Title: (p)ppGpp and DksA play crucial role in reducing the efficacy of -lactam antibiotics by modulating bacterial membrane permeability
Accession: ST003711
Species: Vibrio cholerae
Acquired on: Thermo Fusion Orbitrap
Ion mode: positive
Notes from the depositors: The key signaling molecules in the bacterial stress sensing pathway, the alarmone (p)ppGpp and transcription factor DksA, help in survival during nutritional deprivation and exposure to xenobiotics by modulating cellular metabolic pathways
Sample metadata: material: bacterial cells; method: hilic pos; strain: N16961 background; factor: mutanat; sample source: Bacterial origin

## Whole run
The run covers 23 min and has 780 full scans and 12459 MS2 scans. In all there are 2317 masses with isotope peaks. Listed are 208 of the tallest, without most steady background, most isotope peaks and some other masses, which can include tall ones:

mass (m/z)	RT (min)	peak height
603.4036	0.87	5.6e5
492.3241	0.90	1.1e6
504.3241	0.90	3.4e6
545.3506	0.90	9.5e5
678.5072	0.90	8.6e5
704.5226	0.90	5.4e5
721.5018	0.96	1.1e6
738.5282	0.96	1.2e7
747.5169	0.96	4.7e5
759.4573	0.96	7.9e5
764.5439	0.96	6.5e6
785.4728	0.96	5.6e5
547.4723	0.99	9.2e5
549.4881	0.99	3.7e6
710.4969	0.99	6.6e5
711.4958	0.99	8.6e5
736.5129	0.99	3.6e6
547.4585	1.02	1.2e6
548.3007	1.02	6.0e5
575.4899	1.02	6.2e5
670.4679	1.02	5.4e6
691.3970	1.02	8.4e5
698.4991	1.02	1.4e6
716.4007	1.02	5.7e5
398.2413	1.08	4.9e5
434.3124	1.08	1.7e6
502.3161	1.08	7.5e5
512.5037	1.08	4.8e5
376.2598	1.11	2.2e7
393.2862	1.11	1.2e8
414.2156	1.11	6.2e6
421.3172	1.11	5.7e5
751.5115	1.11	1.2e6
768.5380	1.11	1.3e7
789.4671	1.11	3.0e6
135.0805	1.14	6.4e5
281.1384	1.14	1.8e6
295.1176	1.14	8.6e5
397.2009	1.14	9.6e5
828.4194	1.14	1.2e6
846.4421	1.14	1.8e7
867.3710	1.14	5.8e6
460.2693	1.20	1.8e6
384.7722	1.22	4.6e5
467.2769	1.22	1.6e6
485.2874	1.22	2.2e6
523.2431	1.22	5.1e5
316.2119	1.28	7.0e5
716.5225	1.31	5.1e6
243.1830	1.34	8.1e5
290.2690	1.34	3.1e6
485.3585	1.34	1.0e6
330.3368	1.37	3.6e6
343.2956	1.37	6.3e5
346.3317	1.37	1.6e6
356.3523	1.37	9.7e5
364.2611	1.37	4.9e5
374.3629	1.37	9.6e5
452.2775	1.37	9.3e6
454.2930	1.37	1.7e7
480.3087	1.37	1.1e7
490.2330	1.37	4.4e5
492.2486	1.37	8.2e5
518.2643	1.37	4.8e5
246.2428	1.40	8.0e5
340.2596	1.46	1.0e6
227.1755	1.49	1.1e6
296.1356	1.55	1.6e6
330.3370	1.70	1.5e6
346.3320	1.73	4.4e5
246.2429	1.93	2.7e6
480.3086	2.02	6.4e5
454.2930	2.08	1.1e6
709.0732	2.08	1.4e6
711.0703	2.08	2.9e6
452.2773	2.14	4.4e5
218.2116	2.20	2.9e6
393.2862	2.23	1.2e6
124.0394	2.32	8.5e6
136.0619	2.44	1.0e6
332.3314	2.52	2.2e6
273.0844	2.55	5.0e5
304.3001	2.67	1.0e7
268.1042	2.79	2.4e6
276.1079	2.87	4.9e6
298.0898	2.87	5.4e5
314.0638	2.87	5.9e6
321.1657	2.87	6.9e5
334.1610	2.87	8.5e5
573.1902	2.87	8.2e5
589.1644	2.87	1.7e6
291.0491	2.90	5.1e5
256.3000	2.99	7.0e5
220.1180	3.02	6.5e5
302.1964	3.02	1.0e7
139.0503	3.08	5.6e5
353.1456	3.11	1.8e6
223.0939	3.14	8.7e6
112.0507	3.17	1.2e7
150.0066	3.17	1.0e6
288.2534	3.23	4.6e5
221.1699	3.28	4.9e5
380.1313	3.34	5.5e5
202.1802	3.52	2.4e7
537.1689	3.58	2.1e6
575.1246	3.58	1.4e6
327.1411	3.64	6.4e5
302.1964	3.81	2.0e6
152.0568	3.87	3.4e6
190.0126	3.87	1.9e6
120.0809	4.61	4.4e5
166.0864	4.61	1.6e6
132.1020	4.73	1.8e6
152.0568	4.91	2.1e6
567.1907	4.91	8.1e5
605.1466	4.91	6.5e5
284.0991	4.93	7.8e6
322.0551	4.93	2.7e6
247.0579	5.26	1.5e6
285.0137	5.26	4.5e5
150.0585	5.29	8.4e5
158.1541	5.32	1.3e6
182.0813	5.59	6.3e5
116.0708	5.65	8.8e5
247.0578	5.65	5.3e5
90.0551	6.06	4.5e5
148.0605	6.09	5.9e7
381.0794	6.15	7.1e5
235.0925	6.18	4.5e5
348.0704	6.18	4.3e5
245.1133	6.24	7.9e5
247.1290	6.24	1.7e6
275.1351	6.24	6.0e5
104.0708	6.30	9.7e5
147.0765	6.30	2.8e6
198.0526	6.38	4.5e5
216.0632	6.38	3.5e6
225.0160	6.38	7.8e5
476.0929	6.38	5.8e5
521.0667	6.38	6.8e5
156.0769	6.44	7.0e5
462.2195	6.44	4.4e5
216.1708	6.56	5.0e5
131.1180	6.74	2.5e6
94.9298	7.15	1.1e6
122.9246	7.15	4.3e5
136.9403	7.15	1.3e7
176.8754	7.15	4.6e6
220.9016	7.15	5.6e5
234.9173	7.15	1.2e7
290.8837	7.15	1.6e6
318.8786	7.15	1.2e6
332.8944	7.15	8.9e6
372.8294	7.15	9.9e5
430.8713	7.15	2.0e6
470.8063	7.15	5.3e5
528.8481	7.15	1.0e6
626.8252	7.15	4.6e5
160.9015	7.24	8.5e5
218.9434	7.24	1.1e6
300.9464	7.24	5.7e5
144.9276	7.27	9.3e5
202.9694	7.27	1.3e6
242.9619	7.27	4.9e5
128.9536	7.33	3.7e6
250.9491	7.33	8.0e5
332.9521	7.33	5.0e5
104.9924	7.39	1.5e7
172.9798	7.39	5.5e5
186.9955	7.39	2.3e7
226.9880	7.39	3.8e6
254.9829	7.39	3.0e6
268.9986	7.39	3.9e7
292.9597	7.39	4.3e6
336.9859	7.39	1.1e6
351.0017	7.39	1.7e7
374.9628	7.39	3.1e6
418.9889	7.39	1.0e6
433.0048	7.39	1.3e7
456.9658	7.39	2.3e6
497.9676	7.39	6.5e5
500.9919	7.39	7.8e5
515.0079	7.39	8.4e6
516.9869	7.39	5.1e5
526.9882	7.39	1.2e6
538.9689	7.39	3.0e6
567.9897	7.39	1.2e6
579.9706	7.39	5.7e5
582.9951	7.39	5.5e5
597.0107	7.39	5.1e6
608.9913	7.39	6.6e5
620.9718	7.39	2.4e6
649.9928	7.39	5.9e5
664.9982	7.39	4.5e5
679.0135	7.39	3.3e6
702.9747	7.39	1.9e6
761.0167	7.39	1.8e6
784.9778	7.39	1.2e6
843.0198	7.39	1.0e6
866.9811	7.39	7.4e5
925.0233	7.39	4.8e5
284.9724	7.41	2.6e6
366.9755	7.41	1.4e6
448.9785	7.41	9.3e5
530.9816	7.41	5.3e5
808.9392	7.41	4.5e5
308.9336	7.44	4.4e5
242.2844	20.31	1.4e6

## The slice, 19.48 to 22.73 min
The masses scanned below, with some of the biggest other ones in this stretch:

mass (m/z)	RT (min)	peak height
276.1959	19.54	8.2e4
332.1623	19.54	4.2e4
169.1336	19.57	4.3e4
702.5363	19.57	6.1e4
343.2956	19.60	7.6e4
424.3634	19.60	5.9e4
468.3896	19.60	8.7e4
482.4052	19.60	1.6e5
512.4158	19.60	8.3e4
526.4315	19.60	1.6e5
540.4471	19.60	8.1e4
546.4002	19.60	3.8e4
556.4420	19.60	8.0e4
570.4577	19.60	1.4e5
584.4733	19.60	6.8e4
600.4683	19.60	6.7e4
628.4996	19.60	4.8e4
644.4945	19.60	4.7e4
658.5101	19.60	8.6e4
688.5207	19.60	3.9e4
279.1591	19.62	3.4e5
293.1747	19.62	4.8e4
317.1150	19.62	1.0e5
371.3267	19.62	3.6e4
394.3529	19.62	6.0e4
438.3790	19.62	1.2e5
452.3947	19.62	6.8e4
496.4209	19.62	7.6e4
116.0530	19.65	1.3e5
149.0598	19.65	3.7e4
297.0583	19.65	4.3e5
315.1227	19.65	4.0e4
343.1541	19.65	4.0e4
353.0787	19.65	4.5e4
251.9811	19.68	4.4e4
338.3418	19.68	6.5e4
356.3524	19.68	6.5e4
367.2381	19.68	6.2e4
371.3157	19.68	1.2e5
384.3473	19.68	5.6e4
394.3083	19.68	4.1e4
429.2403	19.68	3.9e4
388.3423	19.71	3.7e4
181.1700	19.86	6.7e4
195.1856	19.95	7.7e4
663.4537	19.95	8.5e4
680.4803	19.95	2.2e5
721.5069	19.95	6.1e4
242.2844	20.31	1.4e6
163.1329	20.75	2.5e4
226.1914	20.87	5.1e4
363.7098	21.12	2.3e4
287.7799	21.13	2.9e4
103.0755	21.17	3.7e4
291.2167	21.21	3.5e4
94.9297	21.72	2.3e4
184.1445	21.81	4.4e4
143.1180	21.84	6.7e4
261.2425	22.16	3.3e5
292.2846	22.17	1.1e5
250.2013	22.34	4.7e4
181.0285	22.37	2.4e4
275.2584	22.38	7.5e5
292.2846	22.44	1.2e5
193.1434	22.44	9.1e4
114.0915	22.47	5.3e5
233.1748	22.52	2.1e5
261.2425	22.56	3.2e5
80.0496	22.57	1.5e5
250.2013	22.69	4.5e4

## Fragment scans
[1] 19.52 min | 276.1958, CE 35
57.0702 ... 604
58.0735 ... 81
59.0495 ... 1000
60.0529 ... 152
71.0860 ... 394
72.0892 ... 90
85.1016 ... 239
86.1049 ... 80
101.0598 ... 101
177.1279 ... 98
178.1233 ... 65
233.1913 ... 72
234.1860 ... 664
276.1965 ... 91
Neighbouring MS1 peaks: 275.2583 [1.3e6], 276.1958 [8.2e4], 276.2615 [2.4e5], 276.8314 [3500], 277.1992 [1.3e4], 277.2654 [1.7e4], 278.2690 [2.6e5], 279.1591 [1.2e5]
C17H26NO2+; most likely C17H25NO2 as [M+H]+. No structure assigned. Estimated probability 0.72. The spectrum may be mixed.

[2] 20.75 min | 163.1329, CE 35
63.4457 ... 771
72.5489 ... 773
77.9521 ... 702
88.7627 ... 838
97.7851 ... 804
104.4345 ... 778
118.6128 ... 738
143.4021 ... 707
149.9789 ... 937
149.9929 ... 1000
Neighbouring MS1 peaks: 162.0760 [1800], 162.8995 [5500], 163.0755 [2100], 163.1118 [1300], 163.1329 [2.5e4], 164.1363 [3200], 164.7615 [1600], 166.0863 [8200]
Tentative composition C8H19O3+. Some main peaks are unassigned, so the spectrum may be mixed.

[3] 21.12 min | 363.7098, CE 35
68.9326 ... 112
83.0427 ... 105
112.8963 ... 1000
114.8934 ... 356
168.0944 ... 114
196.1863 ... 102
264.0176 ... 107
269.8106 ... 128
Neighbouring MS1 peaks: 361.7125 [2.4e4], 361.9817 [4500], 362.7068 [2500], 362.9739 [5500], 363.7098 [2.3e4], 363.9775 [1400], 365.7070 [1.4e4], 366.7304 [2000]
Reads as inorganic or metal-containing ion. Estimated probability 0.65.

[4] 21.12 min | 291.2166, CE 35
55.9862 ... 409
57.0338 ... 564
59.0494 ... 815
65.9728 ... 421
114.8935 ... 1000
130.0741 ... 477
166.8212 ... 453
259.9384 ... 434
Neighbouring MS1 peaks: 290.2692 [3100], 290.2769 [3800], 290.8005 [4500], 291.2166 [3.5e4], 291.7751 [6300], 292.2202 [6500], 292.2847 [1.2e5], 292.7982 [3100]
Tentative composition C15H31O5+. A better scan would help confirm this. Some main peaks are unassigned, so the spectrum may be mixed.

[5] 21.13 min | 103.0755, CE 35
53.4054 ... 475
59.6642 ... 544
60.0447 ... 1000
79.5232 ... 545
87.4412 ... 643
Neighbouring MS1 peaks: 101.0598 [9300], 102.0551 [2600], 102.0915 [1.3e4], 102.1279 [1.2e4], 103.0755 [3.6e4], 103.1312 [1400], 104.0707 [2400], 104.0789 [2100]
The ion is C5H11O2+. A better scan would help confirm this. Some main peaks are unassigned, so the spectrum may be mixed.

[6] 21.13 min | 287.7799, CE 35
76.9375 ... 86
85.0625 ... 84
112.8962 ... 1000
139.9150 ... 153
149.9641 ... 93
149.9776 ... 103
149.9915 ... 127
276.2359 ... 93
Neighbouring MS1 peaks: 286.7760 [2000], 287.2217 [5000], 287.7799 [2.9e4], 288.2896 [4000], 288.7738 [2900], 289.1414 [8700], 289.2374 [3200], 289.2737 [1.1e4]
Reads as inorganic or metal-containing ion. Estimated probability 0.80.

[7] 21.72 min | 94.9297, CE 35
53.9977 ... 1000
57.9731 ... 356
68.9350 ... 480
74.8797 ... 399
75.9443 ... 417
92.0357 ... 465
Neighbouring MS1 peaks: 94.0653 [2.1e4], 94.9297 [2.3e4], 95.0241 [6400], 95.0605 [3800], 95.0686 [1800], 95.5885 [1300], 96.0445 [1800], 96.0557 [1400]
Reads as inorganic or metal-containing ion. Estimated probability 0.65.

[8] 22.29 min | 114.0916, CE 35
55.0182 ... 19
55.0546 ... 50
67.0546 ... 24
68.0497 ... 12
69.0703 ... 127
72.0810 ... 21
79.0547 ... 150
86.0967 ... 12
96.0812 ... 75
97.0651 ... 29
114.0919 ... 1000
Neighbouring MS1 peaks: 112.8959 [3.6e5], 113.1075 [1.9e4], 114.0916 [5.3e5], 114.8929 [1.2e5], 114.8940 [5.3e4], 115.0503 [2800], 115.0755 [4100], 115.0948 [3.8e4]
Fragment formulas: 96.0812 C6H10N+, 79.0547 C6H7+, 69.0703 C5H9+, 55.0546 C4H7+. The ion is C6H12NO+. Estimated probability 1.00.

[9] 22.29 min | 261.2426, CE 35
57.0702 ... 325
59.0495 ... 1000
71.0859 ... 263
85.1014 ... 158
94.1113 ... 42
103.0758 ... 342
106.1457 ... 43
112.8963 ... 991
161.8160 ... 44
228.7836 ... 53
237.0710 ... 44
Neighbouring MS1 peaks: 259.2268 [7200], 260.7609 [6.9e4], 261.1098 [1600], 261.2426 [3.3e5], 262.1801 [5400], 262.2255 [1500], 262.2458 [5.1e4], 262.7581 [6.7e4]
Assigned product ions: 103.0758 C5H11O2+, 59.0495 C3H7O+. C15H33O3+; most likely C15H32O3 as [M+H]+. No structure assigned. Estimated probability 0.96. Likely class: Organooxygen compounds.
Ranked candidates for C15H32O3 [M+H]+: 1-[2-(2-methoxyethoxy)ethoxy]decane, CCCCCCCCCCOCCOCCOC: 45%; none of these: 55%

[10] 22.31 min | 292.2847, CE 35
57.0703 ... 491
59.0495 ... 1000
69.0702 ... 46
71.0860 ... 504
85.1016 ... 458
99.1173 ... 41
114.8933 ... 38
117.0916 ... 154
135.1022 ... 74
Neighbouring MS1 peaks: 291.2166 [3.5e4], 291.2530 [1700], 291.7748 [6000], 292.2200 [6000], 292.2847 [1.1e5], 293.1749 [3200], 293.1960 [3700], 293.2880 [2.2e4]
Peaks explained: 71.0860 C5H11+, 59.0495 C3H7O+, 57.0703 C4H9+. C16H38NO3+; most likely C16H34O3 as [M+NH4]+. No structure assigned. Estimated probability 0.95.

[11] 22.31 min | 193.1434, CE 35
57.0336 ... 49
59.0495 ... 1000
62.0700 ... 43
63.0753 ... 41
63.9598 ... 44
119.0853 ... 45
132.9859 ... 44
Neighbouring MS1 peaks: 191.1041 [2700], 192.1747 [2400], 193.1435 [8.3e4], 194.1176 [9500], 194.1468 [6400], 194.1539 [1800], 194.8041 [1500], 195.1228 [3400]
C9H21O4+; most likely C9H20O4 as [M+H]+. No structure assigned. Estimated probability 0.96. Likely class: Organooxygen compounds.
Ranked candidates for C9H20O4 [M+H]+: 2-[2-(2-hydroxypropoxy)propoxy]propan-1-ol, CC(O)COC(C)COC(C)CO: 19%; 1-[2-(2-hydroxypropoxy)propoxy]propan-2-ol, CC(O)COCC(C)OCC(C)O: 10%; 3-[3-(3-hydroxypropoxy)propoxy]propan-1-ol, OCCCOCCCOCCCO: 7%; none of these: 64%

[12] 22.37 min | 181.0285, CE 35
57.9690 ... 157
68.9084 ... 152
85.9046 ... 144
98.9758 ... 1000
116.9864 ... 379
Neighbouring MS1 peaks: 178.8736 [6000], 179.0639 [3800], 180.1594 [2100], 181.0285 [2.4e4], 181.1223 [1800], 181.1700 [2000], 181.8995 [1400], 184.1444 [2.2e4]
Reads as inorganic or metal-containing ion. Estimated probability 0.65.

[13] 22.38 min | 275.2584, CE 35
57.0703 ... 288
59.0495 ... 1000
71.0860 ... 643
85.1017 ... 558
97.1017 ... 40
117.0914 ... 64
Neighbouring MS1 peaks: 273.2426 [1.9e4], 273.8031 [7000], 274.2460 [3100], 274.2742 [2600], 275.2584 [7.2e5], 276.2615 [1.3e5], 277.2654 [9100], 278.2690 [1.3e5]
Peaks explained: 85.1017 C6H13+, 71.0860 C5H11+, 59.0495 C3H7O+. C16H35O3+; most likely C16H34O3 as [M+H]+. No structure assigned. Estimated probability 0.99.
Ranked candidates for C16H34O3 [M+H]+: 1-(1-decoxypropan-2-yloxy)propan-2-ol, CCCCCCCCCCOCC(C)OCC(C)O: 11%; CC(C)CCCC(C)CCOCC(C)OCC(C)O (in silico): 8%; none of these: 81%

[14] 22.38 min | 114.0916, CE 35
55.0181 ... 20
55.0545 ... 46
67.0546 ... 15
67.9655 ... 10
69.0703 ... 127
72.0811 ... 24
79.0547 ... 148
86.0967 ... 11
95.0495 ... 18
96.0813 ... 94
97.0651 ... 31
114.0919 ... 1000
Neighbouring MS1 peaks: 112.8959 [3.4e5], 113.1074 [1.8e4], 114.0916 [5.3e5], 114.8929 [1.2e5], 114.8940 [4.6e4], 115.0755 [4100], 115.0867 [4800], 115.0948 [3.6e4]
The ion is C6H12NO+. Estimated probability 1.00.

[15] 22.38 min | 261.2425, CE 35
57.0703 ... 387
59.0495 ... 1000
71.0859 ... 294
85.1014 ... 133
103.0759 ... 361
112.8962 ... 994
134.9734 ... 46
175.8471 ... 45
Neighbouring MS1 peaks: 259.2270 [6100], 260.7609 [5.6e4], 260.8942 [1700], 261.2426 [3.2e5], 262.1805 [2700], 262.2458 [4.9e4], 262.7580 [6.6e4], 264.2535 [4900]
C15H33O3+; most likely C15H32O3 as [M+H]+. No structure assigned. Estimated probability 0.96. Likely class: Organooxygen compounds.
Ranked candidates for C15H32O3 [M+H]+: 1-[2-(2-methoxyethoxy)ethoxy]decane, CCCCCCCCCCOCCOCCOC: 45%; none of these: 55%

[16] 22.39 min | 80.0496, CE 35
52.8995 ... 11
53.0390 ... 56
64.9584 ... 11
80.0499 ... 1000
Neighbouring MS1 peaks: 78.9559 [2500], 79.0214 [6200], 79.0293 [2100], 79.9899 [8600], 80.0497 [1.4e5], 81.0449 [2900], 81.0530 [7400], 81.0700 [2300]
The ion is C5H6N+. Estimated probability 1.00.

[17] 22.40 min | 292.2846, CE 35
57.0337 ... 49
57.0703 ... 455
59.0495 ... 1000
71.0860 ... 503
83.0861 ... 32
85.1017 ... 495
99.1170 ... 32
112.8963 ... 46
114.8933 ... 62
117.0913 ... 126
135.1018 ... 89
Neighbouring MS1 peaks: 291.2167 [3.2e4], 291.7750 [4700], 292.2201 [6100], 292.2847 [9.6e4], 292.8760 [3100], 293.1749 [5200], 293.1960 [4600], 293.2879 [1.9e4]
Peaks explained: 85.1017 C6H13+, 71.0860 C5H11+, 59.0495 C3H7O+. C16H38NO3+; most likely C16H34O3 as [M+NH4]+. No structure assigned. Estimated probability 0.95.

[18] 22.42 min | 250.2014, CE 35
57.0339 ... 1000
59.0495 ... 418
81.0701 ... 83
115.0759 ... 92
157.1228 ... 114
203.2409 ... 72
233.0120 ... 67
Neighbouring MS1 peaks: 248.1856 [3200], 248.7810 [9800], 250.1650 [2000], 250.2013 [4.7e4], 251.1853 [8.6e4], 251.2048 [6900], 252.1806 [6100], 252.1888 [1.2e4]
Peaks explained: 157.1228 C9H17O2+, 115.0759 C6H11O2+, 59.0495 C3H7O+, 57.0339 C3H5O+. Tentative composition C12H28NO4+. Estimated probability 0.67.

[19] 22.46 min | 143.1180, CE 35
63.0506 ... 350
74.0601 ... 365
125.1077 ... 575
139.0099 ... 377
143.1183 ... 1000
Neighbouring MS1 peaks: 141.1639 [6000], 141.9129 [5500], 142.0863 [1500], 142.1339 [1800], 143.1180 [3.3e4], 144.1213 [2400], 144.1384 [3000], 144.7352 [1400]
Fragment formulas: 125.1077 C7H13N2+, 74.0601 C3H8NO+. The ion is C7H15N2O+. Estimated probability 0.98.
Ranked candidates for C7H14N2O [M+H]+: OCC1NCC2CNCC21: 26%; (3-ethyl-5-methyl-4H-1,2-oxazol-5-yl)methanamine, CCC1=NOC(C)(CN)C1: 4%; none of these: 70%

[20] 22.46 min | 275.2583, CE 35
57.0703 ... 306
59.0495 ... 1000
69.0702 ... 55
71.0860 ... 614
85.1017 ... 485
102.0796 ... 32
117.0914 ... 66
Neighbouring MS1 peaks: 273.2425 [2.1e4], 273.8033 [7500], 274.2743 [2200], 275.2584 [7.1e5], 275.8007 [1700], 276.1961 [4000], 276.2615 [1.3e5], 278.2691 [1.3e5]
Peaks explained: 85.1017 C6H13+, 71.0860 C5H11+, 59.0495 C3H7O+. C16H35O3+; most likely C16H34O3 as [M+H]+. No structure assigned. Estimated probability 0.99.
Ranked candidates for C16H34O3 [M+H]+: 1-(1-decoxypropan-2-yloxy)propan-2-ol, CCCCCCCCCCOCC(C)OCC(C)O: 11%; CC(C)CCCC(C)CCOCC(C)OCC(C)O (in silico): 8%; none of these: 81%

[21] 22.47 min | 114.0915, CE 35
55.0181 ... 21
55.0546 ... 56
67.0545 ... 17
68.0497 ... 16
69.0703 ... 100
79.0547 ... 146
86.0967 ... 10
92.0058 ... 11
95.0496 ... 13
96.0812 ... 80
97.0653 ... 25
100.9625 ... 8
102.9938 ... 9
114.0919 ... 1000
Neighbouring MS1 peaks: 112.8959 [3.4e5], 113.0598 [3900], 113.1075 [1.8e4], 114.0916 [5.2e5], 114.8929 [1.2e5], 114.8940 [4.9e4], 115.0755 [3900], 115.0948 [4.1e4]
Assigned ions: 97.0653 C6H9O+, 96.0812 C6H10N+, 79.0547 C6H7+, 69.0703 C5H9+, 55.0546 C4H7+, 55.0181 C3H3O+. The ion is C6H12NO+. Estimated probability 1.00.

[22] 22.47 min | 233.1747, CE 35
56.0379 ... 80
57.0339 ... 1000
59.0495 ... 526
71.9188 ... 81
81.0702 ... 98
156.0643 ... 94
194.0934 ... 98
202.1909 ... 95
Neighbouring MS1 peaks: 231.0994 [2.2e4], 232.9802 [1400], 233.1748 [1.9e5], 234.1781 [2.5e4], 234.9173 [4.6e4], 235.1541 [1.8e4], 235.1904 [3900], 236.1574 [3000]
The ion is C12H25O4+. Estimated probability 0.98.
Ranked candidates: C=CCOCC(C)OCC(C)OCC(C)O as [M+H]+: 5%; Tetrapropylene glycol, CC(O)COC(C)COC(C)COC(C)CO as [M+H-H2O]+: 5%; none of these: 90%

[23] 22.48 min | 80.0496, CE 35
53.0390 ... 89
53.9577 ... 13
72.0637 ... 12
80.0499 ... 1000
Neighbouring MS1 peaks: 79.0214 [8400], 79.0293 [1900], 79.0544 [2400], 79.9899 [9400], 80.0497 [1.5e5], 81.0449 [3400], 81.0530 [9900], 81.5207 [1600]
The ion is C5H6N+. Estimated probability 1.00.

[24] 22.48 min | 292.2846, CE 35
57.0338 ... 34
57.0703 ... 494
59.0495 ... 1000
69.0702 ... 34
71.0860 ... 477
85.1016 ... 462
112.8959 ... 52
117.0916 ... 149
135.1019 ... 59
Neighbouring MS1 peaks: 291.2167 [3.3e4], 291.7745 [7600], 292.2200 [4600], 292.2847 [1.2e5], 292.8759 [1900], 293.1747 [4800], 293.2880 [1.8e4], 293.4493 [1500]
C16H38NO3+; most likely C16H34O3 as [M+NH4]+. No structure assigned. Estimated probability 0.95.

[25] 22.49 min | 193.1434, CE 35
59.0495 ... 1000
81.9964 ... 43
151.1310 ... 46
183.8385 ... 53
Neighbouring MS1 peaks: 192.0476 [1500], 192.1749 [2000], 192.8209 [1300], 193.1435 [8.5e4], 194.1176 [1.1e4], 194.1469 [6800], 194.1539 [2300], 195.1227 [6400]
The ion is C9H21O4+. Estimated probability 0.94.

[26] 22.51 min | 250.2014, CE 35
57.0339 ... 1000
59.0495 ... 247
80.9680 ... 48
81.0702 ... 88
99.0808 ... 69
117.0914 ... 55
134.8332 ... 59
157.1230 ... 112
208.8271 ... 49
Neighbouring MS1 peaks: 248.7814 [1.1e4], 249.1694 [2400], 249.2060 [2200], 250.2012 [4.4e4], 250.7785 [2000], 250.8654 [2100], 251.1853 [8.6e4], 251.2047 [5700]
Tentative composition C12H28NO4+. Estimated probability 0.67.

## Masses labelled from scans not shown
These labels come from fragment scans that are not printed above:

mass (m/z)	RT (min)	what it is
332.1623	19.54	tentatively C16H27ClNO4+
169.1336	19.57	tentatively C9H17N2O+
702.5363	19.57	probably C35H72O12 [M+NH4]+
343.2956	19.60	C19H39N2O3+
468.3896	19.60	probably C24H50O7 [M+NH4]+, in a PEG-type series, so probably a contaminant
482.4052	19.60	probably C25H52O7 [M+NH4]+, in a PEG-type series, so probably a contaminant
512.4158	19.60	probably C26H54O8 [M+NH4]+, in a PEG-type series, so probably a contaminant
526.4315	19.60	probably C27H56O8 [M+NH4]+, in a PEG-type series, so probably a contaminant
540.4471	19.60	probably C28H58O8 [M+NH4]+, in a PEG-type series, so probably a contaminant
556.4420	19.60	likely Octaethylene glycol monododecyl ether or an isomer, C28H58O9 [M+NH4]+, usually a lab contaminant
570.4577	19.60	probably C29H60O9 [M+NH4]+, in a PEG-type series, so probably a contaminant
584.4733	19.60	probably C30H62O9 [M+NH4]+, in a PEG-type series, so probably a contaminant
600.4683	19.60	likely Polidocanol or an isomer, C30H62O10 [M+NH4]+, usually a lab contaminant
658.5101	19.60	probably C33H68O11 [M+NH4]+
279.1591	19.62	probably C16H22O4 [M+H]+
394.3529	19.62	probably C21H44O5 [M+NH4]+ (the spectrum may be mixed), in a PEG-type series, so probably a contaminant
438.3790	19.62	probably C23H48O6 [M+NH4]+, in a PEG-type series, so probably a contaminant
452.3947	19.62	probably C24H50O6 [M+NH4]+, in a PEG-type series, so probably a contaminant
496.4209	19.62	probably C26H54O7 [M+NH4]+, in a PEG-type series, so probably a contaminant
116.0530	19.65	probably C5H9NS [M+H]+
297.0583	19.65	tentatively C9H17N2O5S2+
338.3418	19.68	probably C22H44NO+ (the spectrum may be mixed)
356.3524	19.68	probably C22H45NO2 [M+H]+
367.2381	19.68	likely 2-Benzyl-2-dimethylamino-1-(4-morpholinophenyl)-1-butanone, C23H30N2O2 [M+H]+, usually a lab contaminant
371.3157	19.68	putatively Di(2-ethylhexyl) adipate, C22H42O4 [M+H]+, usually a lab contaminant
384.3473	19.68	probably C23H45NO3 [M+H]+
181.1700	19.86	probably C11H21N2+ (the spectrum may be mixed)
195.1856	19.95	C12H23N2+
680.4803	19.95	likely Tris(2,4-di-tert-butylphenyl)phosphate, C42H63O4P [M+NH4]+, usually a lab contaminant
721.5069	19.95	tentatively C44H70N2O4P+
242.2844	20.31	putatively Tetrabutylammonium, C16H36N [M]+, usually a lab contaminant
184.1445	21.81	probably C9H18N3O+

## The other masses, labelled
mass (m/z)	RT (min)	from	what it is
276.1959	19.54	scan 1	probably C17H25NO2 [M+H]+ (the spectrum may be mixed)
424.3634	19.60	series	likely a PEG-type polymer or detergent, one of a series 44.026 Da apart in neutral mass
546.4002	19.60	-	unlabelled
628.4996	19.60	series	likely a PEG-type polymer or detergent, one of a series 44.026 Da apart in neutral mass
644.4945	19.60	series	likely a PEG-type polymer or detergent, one of a series 44.026 Da apart in neutral mass
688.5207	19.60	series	likely a PEG-type polymer or detergent, one of a series 44.026 Da apart in neutral mass
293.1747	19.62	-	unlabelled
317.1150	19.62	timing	probably [M+K]+ of the molecule that gives 279.1591 (C16H22O4)
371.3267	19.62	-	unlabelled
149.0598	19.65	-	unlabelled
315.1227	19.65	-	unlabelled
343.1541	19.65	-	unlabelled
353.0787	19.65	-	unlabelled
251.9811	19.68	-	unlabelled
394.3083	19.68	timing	probably [M+K]+ of the molecule that gives 356.3524 (C22H45NO2)
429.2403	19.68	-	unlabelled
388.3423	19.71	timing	probably [M+NH4]+ of the molecule that gives 371.3157 (putatively Di(2-ethylhexyl) adipate), usually a lab contaminant
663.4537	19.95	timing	probably [M+H]+ of the molecule that gives 680.4803 (likely Tris(2,4-di-tert-butylphenyl)phosphate), usually a lab contaminant
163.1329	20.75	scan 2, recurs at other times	tentatively C8H19O3+ (the spectrum may be mixed) (perhaps background, or a peak's tail)
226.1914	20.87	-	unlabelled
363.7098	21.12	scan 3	probably an inorganic or metal-containing ion
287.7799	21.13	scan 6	probably an inorganic or metal-containing ion
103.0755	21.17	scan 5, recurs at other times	probably C5H11O2+ (the spectrum may be mixed) (perhaps background, or a peak's tail)
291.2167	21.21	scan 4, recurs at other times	tentatively C15H31O5+ (the spectrum may be mixed) (perhaps background, or a peak's tail)
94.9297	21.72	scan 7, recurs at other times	probably an inorganic or metal-containing ion (perhaps background, or a peak's tail)
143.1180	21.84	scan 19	C7H15N2O+
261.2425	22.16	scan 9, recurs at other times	probably C15H32O3 [M+H]+ (perhaps background, or a peak's tail)
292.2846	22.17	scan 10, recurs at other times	probably C16H34O3 [M+NH4]+ (perhaps background, or a peak's tail)
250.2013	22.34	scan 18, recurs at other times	tentatively C12H28NO4+ (perhaps background, or a peak's tail)
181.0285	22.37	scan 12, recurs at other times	probably an inorganic or metal-containing ion (perhaps background, or a peak's tail)
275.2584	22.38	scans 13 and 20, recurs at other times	probably C16H34O3 [M+H]+ (perhaps background, or a peak's tail)
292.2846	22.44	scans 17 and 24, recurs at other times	probably C16H34O3 [M+NH4]+ (perhaps background, or a peak's tail)
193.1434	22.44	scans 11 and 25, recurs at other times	probably C9H20O4 [M+H]+ (perhaps background, or a peak's tail)
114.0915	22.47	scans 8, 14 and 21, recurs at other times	C6H12NO+ (perhaps background, or a peak's tail)
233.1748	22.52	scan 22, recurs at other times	C12H25O4+ (perhaps background, or a peak's tail)
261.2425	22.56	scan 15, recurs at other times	probably C15H32O3 [M+H]+ (perhaps background, or a peak's tail)
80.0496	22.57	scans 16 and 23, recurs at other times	C5H6N+ (perhaps background, or a peak's tail)
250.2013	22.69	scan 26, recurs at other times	tentatively C12H28NO4+ (perhaps background, or a peak's tail)

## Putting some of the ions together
- At 19.62 min, 2 masses probably come from one molecule, C16H22O4: 279.1591 [M+H]+ and 317.1150 [M+K]+.
- At 19.68 min, 2 masses probably come from one molecule, putatively Di(2-ethylhexyl) adipate (C22H42O4), usually a lab contaminant: 371.3157 [M+H]+ and 388.3423 [M+NH4]+.
- At 19.68 min, 2 masses probably come from one molecule, C22H45NO2: 356.3524 [M+H]+ and 394.3083 [M+K]+.
- At 19.95 min, 2 masses probably come from one molecule, likely Tris(2,4-di-tert-butylphenyl)phosphate (C42H63O4P), usually a lab contaminant: 680.4803 [M+NH4]+ and 663.4537 [M+H]+.